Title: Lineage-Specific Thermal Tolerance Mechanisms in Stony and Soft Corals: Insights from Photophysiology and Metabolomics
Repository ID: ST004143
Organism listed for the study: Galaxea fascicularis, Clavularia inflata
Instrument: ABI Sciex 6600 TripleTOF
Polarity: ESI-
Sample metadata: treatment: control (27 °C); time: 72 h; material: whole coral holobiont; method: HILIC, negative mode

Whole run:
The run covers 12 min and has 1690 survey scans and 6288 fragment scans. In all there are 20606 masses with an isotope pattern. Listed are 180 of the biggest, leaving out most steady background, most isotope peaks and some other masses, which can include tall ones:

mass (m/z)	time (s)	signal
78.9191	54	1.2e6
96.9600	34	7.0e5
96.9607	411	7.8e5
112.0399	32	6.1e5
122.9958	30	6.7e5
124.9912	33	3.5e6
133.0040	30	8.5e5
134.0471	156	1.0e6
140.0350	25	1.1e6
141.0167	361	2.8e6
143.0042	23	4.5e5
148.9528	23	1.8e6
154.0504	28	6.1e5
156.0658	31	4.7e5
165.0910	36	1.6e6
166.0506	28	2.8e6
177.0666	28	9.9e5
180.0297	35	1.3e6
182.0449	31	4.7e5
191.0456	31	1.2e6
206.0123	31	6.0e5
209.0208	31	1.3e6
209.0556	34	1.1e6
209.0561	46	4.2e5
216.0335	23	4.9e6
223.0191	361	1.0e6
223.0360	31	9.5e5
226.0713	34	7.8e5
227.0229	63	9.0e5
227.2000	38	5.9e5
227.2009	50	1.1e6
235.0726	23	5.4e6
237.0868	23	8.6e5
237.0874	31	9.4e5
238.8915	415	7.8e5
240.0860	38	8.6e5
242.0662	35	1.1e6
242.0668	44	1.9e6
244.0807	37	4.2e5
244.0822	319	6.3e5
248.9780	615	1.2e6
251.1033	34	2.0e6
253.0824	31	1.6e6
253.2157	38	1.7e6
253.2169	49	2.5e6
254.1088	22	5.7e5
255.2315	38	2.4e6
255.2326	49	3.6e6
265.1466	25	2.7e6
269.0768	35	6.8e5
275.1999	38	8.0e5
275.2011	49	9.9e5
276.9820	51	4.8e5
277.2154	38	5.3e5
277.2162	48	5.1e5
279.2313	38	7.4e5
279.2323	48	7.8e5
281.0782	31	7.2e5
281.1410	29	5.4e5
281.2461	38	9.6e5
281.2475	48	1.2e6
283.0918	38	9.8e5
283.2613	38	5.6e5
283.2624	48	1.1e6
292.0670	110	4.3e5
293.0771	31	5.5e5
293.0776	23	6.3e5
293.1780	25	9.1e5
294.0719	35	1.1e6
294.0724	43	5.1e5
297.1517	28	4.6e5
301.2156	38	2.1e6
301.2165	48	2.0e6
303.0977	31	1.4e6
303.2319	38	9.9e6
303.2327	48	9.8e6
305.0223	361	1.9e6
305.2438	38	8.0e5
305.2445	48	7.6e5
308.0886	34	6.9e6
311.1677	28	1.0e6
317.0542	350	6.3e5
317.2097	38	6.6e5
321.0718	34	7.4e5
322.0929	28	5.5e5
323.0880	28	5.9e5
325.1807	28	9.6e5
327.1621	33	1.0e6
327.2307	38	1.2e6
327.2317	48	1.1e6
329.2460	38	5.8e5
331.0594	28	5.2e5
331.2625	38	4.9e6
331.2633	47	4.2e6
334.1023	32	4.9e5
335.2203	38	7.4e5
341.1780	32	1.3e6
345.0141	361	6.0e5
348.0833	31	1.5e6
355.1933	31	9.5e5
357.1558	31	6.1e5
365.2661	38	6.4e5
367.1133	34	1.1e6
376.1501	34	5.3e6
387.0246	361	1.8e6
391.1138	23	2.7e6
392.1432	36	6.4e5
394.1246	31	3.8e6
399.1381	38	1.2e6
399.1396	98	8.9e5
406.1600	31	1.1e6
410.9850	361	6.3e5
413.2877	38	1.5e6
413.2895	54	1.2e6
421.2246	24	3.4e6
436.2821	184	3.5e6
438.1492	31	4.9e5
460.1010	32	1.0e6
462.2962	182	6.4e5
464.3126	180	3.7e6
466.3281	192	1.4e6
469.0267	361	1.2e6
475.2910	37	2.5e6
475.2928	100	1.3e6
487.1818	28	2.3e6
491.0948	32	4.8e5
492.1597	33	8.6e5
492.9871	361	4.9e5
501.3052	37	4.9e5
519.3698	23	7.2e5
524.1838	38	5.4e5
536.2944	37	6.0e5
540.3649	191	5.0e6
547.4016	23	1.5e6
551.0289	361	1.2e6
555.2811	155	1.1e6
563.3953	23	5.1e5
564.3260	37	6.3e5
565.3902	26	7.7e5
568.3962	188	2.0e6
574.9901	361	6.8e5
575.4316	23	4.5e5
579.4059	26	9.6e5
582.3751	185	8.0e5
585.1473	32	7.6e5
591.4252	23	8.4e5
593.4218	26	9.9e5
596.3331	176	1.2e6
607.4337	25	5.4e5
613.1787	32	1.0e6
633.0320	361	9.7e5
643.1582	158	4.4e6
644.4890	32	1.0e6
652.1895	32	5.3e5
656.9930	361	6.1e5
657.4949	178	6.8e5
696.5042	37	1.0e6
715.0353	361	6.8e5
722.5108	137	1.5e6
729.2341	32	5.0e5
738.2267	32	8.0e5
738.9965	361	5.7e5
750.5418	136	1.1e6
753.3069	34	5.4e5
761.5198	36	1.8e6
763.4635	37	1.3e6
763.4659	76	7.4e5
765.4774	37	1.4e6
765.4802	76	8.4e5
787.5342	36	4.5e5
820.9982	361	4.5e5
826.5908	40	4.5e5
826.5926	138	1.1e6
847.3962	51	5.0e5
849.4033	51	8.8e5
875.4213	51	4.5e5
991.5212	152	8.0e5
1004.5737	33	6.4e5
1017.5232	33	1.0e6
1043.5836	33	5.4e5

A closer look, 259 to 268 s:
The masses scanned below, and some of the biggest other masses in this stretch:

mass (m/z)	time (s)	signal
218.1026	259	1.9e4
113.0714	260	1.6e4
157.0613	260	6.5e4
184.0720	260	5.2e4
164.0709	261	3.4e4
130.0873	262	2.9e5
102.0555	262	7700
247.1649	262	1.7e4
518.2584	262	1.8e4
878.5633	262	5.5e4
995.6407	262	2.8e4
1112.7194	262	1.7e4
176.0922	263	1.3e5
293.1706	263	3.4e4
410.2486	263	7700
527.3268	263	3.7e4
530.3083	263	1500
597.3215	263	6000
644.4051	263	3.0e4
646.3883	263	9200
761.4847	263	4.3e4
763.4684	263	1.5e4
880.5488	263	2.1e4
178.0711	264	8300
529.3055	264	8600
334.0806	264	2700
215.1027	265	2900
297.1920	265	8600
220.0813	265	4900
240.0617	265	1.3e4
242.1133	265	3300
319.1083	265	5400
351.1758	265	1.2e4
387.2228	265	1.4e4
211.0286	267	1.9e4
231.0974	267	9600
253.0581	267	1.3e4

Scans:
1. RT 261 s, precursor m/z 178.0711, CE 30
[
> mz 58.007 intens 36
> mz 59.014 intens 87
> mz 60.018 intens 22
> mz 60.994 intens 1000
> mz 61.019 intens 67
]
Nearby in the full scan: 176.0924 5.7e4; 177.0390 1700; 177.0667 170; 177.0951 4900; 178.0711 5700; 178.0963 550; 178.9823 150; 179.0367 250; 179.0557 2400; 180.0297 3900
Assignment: The ion is C6H12NO5-.
Annotated peaks:
  60.994 = CHO3-
  59.014 = C2H3O2-

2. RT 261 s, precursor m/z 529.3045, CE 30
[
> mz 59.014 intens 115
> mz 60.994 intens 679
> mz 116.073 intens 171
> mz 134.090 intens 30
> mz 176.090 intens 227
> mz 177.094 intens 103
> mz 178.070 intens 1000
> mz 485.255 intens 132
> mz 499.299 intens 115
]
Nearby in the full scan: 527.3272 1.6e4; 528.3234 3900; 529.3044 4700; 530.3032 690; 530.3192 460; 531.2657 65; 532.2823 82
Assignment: Precursor loses CH2O to 499.299. Small ions: 116.073 C5H10NO2-, 59.014 C2H3O2-. No formula scored well. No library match.

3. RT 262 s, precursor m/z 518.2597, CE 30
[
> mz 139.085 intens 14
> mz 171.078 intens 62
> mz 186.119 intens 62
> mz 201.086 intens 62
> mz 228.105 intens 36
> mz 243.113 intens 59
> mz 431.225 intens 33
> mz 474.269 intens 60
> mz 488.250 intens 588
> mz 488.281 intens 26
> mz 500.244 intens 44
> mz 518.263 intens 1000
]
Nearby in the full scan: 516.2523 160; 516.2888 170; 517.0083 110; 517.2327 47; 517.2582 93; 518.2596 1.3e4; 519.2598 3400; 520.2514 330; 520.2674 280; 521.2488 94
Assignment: C25H36N5O7-; most likely C25H37N5O7 as [M-H]-. No structure assigned. Likely class: Polypeptides.
Annotated peaks:
  518.263 = precursor
  488.250 = C24H34N5O6-
  474.269 = C24H36N5O5-
  431.225 = C22H31N4O5-
  243.113 = C14H15N2O2-
  228.105 = C14H14NO2-
  171.078 = C7H11N2O3-

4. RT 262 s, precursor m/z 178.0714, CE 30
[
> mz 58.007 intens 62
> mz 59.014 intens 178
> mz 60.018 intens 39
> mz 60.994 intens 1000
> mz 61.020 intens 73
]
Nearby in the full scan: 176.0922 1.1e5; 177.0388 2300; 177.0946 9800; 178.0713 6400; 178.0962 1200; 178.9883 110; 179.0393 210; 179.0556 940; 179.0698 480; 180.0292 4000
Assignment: The ion is C6H12NO5-.
Annotated peaks:
  60.994 = CHO3-
  59.014 = C2H3O2-

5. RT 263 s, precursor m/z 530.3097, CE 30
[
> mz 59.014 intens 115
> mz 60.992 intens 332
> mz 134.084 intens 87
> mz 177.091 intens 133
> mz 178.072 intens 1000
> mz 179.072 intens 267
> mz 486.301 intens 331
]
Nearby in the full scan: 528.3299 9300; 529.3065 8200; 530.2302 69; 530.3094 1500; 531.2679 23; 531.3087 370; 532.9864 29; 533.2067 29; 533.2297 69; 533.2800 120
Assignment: Small ions: 59.014 C2H3O2-. Tentative formulas, best first: C30H44NO7-, score 0.46. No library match.

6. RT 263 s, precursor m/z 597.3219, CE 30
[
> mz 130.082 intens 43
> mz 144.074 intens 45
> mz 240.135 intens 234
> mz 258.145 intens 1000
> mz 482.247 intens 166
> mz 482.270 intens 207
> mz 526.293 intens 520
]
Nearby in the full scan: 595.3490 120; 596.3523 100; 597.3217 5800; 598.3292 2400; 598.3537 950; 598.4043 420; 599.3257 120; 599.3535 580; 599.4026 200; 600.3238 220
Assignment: Tentative formulas, best first: C34H44F3N4S-, score 0.15. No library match.

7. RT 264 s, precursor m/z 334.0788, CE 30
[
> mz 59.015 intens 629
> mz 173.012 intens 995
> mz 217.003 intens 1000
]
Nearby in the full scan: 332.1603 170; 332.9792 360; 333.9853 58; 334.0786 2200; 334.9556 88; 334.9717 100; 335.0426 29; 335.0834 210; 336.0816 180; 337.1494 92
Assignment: Best ion formula, uncertain: C10H15F3NO8-. Another ion of the same compound would help confirm this.
Annotated peaks:
  59.015 = C2H3O2-

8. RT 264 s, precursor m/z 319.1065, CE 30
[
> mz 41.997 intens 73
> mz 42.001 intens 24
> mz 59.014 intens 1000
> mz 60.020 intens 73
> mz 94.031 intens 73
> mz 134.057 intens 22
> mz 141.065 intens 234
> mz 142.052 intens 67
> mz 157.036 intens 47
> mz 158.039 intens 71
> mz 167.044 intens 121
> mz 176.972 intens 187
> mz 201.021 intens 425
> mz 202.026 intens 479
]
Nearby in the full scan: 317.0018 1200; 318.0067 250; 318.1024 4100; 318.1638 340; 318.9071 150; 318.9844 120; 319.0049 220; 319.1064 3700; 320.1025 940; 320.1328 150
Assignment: Reads as metal adduct ion.

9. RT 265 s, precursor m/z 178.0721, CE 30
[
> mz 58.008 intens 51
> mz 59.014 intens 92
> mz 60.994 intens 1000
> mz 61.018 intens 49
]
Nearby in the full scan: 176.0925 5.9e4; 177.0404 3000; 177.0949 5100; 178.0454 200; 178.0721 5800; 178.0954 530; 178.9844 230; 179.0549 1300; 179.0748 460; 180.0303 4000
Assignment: The ion is C6H12NO5-.
Annotated peaks:
  60.994 = CHO3-
  59.014 = C2H3O2-

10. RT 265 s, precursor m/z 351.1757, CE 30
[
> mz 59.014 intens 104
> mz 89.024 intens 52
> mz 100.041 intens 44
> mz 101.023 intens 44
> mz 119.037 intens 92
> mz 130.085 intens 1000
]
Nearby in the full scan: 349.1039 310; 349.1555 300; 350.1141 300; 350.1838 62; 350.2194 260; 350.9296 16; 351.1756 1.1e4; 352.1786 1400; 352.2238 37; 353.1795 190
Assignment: Best ion formula, uncertain: C14H27N2O8-.
Annotated peaks:
  130.085 = C6H12NO2-
  101.023 = C4H5O3-
  100.041 = C4H6NO2-
  89.024 = C3H5O3-
  59.014 = C2H3O2-

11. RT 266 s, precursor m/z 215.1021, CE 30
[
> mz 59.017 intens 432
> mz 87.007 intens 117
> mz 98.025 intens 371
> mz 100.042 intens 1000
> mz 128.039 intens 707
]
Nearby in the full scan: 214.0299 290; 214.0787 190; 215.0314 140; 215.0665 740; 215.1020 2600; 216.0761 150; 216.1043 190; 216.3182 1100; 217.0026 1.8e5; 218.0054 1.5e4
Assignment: Best ion formula, uncertain: C9H15N2O4-.
Annotated peaks:
  100.042 = C4H6NO2-
  98.025 = C4H4NO2-
  87.007 = C3H3O3-
Structure candidates for C9H16N2O4 [M-H]-, most likely first:
  4-amino-5-morpholin-4-yl-5-oxopentanoic acid, NC(CCC(=O)O)C(=O)N1CCOCC1: 10%
  something else: 90%

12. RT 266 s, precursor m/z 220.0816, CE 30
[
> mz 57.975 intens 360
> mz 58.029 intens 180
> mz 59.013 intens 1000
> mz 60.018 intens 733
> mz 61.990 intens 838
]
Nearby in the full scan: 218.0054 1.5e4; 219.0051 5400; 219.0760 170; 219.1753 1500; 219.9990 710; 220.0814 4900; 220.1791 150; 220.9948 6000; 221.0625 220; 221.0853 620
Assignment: Best ion formula, uncertain: C8H14NO6-.
Annotated peaks:
  59.013 = C2H3O2-
  58.029 = C2H4NO-

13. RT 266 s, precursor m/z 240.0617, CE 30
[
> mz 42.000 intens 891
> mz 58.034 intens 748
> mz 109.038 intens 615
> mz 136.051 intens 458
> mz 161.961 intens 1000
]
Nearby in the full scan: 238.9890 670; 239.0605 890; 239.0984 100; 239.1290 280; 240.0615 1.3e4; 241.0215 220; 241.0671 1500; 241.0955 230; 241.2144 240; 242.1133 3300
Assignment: Best ion formula, uncertain: C9H10N3O5-. Another ion of the same compound would help confirm this.

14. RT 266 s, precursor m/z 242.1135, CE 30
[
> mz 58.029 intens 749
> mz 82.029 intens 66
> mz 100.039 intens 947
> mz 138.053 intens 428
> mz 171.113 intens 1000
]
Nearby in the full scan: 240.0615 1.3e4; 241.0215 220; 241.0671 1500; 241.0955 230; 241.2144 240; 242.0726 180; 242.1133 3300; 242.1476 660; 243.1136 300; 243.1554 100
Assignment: Best ion formula, uncertain: C10H16N3O4-.
Annotated peaks:
  171.113 = C8H15N2O2-
  100.039 = C4H6NO2-
  82.029 = C4H4NO-
  58.029 = C2H4NO-

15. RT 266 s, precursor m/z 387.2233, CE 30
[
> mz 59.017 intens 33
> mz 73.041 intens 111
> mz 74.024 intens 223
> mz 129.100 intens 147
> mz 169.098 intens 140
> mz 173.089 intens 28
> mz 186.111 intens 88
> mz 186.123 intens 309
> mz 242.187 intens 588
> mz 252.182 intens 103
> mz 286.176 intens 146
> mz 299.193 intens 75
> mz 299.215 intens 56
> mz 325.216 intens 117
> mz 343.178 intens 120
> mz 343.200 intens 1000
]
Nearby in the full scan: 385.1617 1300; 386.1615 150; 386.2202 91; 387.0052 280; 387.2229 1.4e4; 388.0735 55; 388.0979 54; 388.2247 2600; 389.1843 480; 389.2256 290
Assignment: C17H31N4O6-; most likely C17H32N4O6 as [M-H]-. No structure assigned.
Annotated peaks:
  343.200 = C15H27N4O5-
  299.193 = C10H27N4O6-
  286.176 = C13H24N3O4-
  252.182 = C11H26NO5-
  242.187 = C12H24N3O2-
  186.123 = C8H16N3O2-
  169.098 = C8H13N2O2-
  74.024 = C2H4NO2-
  73.041 = C2H5N2O-

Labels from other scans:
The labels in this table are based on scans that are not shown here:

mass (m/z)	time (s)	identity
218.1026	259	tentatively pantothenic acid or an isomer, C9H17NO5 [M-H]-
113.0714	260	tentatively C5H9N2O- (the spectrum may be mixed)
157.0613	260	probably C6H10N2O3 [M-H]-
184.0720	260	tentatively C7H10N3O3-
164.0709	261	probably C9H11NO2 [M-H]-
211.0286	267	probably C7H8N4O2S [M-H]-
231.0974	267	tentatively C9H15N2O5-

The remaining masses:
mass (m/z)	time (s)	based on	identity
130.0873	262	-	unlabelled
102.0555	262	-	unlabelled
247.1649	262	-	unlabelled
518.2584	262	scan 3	probably C25H37N5O7 [M-H]-
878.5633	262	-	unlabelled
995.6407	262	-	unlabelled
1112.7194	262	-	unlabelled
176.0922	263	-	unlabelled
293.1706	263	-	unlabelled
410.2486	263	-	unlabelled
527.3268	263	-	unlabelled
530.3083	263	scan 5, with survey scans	probably an isotope peak of 529.3055
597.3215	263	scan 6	unlabelled
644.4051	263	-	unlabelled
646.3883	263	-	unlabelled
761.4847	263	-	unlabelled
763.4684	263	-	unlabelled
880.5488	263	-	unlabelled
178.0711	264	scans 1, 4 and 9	C6H12NO5-
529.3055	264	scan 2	unlabelled
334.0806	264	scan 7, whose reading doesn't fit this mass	unlabelled
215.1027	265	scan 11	tentatively C9H15N2O4-
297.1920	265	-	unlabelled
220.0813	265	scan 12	tentatively C8H14NO6-
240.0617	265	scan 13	tentatively C9H10N3O5-
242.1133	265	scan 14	tentatively C10H16N3O4-
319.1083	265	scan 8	probably a metal adduct ion
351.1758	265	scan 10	tentatively C14H27N2O8-
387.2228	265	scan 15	probably C17H32N4O6 [M-H]-
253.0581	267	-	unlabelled